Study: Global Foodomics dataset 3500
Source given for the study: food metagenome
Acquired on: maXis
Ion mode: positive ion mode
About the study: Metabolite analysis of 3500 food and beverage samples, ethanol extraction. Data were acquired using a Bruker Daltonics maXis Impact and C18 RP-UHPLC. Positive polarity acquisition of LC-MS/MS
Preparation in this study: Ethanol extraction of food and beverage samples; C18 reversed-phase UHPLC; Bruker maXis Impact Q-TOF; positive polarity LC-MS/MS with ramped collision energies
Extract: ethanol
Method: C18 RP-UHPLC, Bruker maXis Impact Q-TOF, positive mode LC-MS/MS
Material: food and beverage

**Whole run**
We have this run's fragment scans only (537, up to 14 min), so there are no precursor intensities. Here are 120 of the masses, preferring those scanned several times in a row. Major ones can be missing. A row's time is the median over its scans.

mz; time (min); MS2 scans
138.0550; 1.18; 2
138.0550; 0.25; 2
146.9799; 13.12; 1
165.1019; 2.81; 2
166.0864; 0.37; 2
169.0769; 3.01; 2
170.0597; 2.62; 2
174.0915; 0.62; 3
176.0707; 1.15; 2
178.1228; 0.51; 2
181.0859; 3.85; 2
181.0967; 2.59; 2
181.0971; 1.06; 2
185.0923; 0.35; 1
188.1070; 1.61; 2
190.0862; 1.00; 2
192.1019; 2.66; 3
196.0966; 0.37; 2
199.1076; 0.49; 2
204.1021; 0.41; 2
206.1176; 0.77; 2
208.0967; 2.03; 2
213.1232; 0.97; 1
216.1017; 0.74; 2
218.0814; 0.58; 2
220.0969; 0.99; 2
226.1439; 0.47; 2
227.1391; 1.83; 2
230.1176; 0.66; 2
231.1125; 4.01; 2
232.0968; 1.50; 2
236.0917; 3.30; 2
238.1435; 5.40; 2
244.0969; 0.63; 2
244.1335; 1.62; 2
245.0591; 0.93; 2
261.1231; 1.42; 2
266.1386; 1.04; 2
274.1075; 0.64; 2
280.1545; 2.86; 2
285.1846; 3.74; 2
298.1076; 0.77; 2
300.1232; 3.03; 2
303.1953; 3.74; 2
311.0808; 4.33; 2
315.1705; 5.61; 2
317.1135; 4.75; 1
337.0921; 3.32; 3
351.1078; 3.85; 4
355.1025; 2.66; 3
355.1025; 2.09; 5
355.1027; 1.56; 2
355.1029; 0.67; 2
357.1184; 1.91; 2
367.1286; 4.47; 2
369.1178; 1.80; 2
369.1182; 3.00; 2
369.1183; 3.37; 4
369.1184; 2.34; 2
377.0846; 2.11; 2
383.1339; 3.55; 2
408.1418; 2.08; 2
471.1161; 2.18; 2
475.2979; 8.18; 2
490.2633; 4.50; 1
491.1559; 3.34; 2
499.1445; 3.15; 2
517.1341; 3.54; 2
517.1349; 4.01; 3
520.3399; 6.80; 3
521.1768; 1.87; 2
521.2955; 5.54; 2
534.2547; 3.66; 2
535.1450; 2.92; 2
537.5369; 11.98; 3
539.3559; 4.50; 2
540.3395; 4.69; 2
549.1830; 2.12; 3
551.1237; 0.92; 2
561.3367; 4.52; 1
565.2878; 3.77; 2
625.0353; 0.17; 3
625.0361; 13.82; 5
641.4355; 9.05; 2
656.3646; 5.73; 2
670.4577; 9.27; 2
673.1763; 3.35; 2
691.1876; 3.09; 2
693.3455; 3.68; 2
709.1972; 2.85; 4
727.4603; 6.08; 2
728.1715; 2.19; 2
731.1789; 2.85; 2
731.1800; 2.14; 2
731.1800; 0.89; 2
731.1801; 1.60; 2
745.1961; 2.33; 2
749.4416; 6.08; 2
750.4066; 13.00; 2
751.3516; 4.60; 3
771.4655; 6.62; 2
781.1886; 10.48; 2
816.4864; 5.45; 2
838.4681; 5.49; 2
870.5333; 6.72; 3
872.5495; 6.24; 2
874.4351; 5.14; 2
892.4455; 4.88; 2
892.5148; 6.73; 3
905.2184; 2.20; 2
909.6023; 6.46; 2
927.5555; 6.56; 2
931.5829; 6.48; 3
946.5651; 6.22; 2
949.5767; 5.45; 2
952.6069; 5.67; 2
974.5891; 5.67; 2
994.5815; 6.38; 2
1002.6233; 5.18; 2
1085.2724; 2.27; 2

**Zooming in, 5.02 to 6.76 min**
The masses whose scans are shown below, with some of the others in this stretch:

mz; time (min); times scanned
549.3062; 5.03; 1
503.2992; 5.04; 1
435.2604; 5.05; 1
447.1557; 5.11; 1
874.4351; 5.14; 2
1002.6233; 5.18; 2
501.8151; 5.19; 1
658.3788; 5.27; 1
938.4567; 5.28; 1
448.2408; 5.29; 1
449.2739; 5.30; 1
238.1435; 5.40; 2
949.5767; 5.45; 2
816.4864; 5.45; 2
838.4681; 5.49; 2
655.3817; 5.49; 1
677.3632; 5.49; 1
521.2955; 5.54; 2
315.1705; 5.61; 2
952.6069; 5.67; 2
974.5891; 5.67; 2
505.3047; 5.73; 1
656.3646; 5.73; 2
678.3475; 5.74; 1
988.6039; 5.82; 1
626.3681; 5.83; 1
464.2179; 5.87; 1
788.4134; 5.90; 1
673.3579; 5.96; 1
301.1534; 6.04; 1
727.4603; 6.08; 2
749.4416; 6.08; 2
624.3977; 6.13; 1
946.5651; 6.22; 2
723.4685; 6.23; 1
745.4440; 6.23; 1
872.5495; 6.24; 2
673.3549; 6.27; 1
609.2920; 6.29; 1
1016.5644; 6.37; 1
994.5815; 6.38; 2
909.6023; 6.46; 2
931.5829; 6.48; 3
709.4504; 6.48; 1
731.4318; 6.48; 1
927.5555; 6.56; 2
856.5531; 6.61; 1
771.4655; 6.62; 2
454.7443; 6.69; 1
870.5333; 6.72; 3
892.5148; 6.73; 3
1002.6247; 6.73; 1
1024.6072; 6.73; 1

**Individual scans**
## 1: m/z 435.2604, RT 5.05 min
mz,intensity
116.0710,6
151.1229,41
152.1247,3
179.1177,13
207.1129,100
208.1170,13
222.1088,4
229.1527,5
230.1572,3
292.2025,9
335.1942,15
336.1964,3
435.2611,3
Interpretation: Fragments with one fitting formula: 151.1229 C9H15N2+, 116.0710 C5H10NO2+.

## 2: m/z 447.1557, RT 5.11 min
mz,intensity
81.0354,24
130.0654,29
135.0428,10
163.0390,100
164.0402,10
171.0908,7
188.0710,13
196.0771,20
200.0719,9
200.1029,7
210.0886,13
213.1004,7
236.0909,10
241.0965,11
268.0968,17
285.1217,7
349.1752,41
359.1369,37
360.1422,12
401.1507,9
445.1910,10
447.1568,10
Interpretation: Ion C25H23N2O6+, likely [M+H]+ of C25H22N2O6; structure open. (p = 0.84). Likely class: Carboxylic acids and derivatives.
Candidates for C25H22N2O6 [M+H]+, with the chance of each: 0.19 O=C(O)C(Cc1c[nH]c2ccccc12)N(Cc1ccco1)C(=O)C=Cc1ccc(O)c(O)c1 (in silico); 0.81 not listed
Peaks: m/z 447.1568 C25H23N2O6+ precursor; m/z 401.1507 C24H21N2O4+ loss of CH2O2; m/z 268.0968 C16H14NO3+; m/z 241.0965 C14H13N2O2+; m/z 236.0909 C12H14NO4+; m/z 210.0886 C11H14O4+•; m/z 188.0710 C11H10NO2+; m/z 171.0908 C11H11N2+; m/z 163.0390 C9H7O3+; m/z 130.0654 C9H8N+

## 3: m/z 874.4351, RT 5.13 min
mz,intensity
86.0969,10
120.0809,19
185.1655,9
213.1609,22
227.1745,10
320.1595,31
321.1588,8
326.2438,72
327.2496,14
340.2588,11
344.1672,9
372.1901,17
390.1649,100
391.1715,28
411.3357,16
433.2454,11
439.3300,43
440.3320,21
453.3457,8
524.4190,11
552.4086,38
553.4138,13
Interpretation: Fragments with one fitting formula: 120.0809 C8H10N+, 86.0969 C5H12N+.

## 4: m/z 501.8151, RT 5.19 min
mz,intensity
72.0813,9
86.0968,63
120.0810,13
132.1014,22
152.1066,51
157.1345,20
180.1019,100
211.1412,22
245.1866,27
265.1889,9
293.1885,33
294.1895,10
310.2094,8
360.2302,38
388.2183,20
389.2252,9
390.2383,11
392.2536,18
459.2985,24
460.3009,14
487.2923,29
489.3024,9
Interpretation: Fragments with one fitting formula: 152.1066 C9H14NO+, 120.0810 C8H10N+, 86.0968 C5H12N+, 72.0813 C4H10N+.

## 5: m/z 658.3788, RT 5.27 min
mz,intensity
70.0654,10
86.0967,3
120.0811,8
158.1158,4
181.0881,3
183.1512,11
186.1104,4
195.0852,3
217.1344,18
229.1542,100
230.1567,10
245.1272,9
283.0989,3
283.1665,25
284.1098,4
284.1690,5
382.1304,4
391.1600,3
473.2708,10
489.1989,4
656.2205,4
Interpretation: Ion C34H52N5O8+, likely [M+H]+ of C34H51N5O8; structure open. (p = 0.74).
Peaks: m/z 229.1542 C11H21N2O3+; m/z 217.1344 C13H17N2O+; m/z 120.0811 C8H10N+; m/z 70.0654 C4H8N+

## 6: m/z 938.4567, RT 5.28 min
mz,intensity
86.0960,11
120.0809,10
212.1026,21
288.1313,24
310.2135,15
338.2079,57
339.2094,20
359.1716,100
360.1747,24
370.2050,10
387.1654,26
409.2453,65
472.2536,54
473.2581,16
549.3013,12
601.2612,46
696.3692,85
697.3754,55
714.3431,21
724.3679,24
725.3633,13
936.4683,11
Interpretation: Fragments with one fitting formula: 120.0809 C8H10N+, 86.0960 C5H12N+.

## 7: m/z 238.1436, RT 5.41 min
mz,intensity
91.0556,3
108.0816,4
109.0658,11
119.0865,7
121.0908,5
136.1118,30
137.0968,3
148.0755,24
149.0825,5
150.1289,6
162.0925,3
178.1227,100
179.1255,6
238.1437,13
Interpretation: Ion C13H20NO3+, likely [M+H]+ of C13H19NO3; structure open. This scan alone may not settle the call. (p = 0.83).
Peaks: m/z 238.1437 C13H20NO3+ precursor; m/z 178.1227 C11H16NO+ loss of C2H4O2; m/z 148.0755 C9H10NO+ loss of C4H10O2; m/z 136.1118 C9H14N+; m/z 119.0865 C9H11+

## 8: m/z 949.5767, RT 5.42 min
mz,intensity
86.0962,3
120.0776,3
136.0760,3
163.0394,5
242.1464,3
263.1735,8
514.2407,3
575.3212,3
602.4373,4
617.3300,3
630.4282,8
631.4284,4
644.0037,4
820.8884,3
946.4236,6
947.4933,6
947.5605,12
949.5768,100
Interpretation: Fragments with one fitting formula: 136.0760 C8H10NO+, 86.0962 C5H12N+.

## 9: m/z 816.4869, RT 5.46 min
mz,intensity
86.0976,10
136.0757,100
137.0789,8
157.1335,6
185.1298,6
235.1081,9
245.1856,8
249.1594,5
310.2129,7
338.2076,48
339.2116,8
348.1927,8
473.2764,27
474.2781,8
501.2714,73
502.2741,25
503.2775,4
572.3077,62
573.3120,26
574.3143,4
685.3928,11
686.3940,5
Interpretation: Ion C41H66N7O10+, likely [M+H]+ of C41H65N7O10; structure open. (p = 0.75).
Peaks: m/z 572.3077 C29H42N5O7+; m/z 501.2714 C26H37N4O6+; m/z 473.2764 C25H37N4O5+; m/z 310.2129 C16H28N3O3+; m/z 249.1594 C14H21N2O2+; m/z 245.1856 C12H25N2O3+; m/z 235.1081 C12H15N2O3+; m/z 157.1335 C8H17N2O+; m/z 136.0757 C8H10NO+

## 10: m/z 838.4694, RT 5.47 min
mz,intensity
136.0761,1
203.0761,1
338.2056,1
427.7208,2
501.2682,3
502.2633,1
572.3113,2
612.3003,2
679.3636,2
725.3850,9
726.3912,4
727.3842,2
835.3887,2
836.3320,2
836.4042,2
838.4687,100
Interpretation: Appears at about the same time as scan 9, and together they fit one molecule, C41H65N7O10, as [M+H]+ there and [M+Na]+ here. That would make the ion C41H65N7NaO10+.
Peaks: m/z 838.4687 C41H65N7NaO10+ precursor; m/z 679.3636 C30H52N6NaO10+; m/z 136.0761 C8H10NO+

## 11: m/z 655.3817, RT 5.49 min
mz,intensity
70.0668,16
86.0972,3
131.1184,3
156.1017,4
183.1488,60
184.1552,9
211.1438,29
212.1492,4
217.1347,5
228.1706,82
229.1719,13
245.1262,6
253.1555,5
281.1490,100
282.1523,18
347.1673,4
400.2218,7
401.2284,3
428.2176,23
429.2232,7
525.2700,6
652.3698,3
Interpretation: Ion C34H51N6O7+, likely [M+H]+ of C34H50N6O7; structure open. (p = 0.86).
Peaks: m/z 525.2700 C28H37N4O6+; m/z 428.2176 C23H30N3O5+; m/z 281.1490 C14H21N2O4+; m/z 253.1555 C13H21N2O3+; m/z 228.1706 C11H22N3O2+; m/z 211.1438 C11H19N2O2+; m/z 184.1552 C8H18N5+; m/z 183.1488 C10H19N2O+; m/z 156.1017 C8H14NO2+

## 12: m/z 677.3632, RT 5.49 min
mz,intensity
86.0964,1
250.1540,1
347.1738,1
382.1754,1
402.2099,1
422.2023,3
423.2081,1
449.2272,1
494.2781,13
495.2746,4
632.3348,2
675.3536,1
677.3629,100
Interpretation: Appears at about the same time as scan 11, and together they fit one molecule, C34H50N6O7, as [M+H]+ there and [M+Na]+ here. That would make the ion C34H50N6NaO7+.
Peaks: m/z 677.3629 C34H50N6NaO7+ precursor; m/z 494.2781 C30H37N3NaO2+; m/z 402.2099 C18H29N5NaO4+; m/z 382.1754 C21H24N3O4+; m/z 347.1738 C20H24N2NaO2+; m/z 86.0964 C5H12N+

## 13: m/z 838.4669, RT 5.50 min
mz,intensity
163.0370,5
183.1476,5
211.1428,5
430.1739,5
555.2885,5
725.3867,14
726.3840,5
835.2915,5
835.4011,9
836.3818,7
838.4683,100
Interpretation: Elutes with scan 9, and together they fit one molecule, C41H65N7O10, as [M+H]+ there and [M+Na]+ here. So this ion is probably C41H65N7NaO10+.
Peaks: m/z 838.4683 C41H65N7NaO10+ precursor; m/z 211.1428 C9H17N5O+•

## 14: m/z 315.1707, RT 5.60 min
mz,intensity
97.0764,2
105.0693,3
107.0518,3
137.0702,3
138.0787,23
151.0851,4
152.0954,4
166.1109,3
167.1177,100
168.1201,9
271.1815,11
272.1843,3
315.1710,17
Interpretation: Ion formula probably C18H23N2O3+. (p = 0.59).
Peaks: m/z 315.1710 C18H23N2O3+ precursor; m/z 271.1815 C17H23N2O+ loss of CO2; m/z 167.1177 C9H15N2O+; m/z 138.0787 C7H10N2O+•

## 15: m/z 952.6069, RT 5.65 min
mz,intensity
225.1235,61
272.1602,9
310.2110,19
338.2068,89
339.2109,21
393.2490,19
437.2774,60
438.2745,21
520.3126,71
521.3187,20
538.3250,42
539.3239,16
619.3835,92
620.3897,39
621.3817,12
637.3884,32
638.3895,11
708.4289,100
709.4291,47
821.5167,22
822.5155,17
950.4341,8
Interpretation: Ion formula probably C46H82N9O12+. (p = 0.54).
Peaks: m/z 709.4291 C37H61N2O11+; m/z 708.4289 C34H58N7O9+; m/z 621.3817 C27H53N6O10+; m/z 539.3239 C30H43N4O5+; m/z 438.2745 C26H36N3O3+; m/z 338.2068 C17H28N3O4+; m/z 310.2110 C14H26N6O2+•; m/z 272.1602 C12H22N3O4+; m/z 225.1235 C11H17N2O3+

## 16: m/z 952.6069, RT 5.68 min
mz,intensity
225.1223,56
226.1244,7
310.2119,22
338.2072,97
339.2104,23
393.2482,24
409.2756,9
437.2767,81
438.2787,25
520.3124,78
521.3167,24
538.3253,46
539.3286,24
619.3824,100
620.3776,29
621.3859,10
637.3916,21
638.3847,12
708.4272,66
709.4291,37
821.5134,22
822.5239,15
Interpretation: Ion formula probably C46H82N9O12+. (p = 0.54).
Peaks: m/z 709.4291 C37H61N2O11+; m/z 393.2482 C19H37O8+; m/z 338.2072 C17H28N3O4+; m/z 310.2119 C16H28N3O3+; m/z 225.1223 C9H15N5O2+•

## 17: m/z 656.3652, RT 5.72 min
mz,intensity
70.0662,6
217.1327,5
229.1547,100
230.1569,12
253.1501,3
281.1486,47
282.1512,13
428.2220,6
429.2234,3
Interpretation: Ion formula probably C34H50N5O8+. (p = 0.61).
Peaks: m/z 229.1547 C11H21N2O3+; m/z 217.1327 C13H17N2O+

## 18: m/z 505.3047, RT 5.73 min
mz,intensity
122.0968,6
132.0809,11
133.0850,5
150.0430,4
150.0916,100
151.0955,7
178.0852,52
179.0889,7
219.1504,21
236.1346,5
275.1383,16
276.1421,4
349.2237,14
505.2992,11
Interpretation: Fragments with one fitting formula: 150.0916 C9H12NO+, 132.0809 C9H10N+, 122.0968 C8H12N+.

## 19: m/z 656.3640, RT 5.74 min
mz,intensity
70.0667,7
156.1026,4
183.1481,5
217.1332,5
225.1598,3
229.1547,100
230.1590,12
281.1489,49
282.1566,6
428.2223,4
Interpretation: Ion formula probably C34H50N5O8+. (p = 0.61).
Peaks: m/z 282.1566 C12H20N5O3+; m/z 281.1489 C14H21N2O4+; m/z 229.1547 C11H21N2O3+; m/z 217.1332 C13H17N2O+

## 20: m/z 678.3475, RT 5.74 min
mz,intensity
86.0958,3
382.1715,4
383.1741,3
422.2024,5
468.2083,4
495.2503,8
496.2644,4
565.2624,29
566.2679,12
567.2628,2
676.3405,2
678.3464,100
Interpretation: Ion formula probably C34H49N5NaO8+. (p = 0.60).
Peaks: m/z 565.2624 C28H38N4NaO7+; m/z 468.2083 C20H30N5O8+; m/z 383.1741 C23H24N2NaO2+; m/z 382.1715 C16H24N5O6+; m/z 86.0958 C5H12N+

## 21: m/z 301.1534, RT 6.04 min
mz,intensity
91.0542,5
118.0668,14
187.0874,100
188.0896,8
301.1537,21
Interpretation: Ion C17H21N2O3+, likely [M+H]+ of C17H20N2O3; structure open. (p = 0.74).
Peaks: m/z 301.1537 C17H21N2O3+ precursor; m/z 187.0874 C11H11N2O+; m/z 91.0542 C7H7+

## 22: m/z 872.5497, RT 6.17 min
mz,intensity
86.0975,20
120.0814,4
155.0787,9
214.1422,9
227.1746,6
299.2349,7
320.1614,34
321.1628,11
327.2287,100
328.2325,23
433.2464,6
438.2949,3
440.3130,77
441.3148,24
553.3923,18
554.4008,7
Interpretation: Ion C45H74N7O10+, likely [M+H]+ of C45H73N7O10; structure open. (p = 0.80). Likely class: Carboxylic acids and derivatives.
Peaks: m/z 553.3923 C24H53N6O8+; m/z 227.1746 C12H23N2O2+

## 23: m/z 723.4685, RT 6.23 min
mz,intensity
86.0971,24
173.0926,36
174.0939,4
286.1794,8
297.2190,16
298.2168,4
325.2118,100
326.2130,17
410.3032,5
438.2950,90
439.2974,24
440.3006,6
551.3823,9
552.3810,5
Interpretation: Ion C36H63N6O9+, likely [M+H]+ of C36H62N6O9; structure open. (p = 0.71).
Peaks: m/z 325.2118 C17H29N2O4+; m/z 298.2168 C20H28NO+; m/z 297.2190 C19H27N3+•; m/z 286.1794 C18H24NO2+; m/z 173.0926 C7H13N2O3+; m/z 86.0971 C5H12N+

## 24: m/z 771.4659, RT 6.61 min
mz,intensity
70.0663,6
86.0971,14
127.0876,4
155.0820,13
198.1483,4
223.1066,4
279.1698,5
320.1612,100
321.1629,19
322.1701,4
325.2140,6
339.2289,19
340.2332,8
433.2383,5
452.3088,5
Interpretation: Ion formula probably C40H63N6O9+. (p = 0.60).
Peaks: m/z 452.3088 C19H42N5O7+; m/z 433.2383 C28H33O4+; m/z 325.2140 C18H25N6+; m/z 320.1612 C16H22N3O4+; m/z 279.1698 C15H23N2O3+; m/z 155.0820 C7H11N2O2+; m/z 86.0971 C5H12N+

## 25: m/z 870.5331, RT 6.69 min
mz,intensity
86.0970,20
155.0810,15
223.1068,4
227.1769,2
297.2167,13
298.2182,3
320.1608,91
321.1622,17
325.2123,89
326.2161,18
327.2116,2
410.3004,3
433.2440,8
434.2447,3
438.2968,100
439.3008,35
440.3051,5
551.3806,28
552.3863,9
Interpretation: Ion formula probably C45H72N7O10+. (p = 0.64).
Peaks: m/z 325.2123 C17H29N2O4+; m/z 297.2167 C16H29N2O3+; m/z 155.0810 C7H11N2O2+; m/z 86.0970 C5H12N+

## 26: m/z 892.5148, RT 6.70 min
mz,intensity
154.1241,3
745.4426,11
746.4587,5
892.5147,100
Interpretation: Ion formula probably C45H71N7NaO10+. This scan alone may not settle the call. (p = 0.78)

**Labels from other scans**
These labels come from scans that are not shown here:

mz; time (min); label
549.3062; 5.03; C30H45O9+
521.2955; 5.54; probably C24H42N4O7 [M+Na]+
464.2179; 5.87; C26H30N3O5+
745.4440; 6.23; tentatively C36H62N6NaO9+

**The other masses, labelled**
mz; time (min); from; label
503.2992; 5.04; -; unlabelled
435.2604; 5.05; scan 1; unlabelled
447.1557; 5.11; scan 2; probably C25H22N2O6 [M+H]+
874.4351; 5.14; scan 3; unlabelled
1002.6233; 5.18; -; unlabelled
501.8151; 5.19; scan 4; unlabelled
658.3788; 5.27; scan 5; probably C34H51N5O8 [M+H]+
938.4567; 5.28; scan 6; unlabelled
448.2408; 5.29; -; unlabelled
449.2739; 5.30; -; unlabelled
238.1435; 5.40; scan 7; probably C13H19NO3 [M+H]+
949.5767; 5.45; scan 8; unlabelled
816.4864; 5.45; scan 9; probably C41H65N7O10 [M+H]+
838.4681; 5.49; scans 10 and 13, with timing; probably [M+Na]+ of the molecule that gives 816.4864 (C41H65N7O10)
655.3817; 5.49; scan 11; probably C34H50N6O7 [M+H]+
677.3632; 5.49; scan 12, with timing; probably [M+Na]+ of the molecule that gives 655.3817 (C34H50N6O7)
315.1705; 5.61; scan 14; tentatively C18H23N2O3+
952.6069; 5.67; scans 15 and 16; tentatively C46H82N9O12+
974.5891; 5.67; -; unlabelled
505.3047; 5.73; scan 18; unlabelled
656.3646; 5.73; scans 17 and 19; tentatively C34H50N5O8+
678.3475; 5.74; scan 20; tentatively C34H49N5NaO8+
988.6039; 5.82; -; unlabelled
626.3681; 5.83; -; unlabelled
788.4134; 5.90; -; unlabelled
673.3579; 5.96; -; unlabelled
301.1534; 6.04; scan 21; probably C17H20N2O3 [M+H]+
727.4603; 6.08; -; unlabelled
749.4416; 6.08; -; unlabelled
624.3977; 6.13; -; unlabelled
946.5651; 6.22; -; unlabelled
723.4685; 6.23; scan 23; probably C36H62N6O9 [M+H]+
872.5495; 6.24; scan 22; probably C45H73N7O10 [M+H]+
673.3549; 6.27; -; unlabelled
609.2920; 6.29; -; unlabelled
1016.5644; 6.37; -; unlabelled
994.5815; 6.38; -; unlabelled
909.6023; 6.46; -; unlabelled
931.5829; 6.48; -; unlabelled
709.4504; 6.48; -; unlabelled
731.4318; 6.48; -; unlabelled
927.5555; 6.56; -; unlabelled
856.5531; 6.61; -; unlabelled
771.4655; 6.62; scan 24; tentatively C40H63N6O9+
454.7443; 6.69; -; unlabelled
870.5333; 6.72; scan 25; tentatively C45H72N7O10+
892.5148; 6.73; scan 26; tentatively C45H71N7NaO10+
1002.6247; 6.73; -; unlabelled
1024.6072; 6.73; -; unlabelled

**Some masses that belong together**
- At 5.45 min, 2 masses probably come from one molecule, C41H65N7O10: 816.4864 [M+H]+ and 838.4681 [M+Na]+.
- At 5.49 min, 2 masses probably come from one molecule, C34H50N6O7: 655.3817 [M+H]+ and 677.3632 [M+Na]+.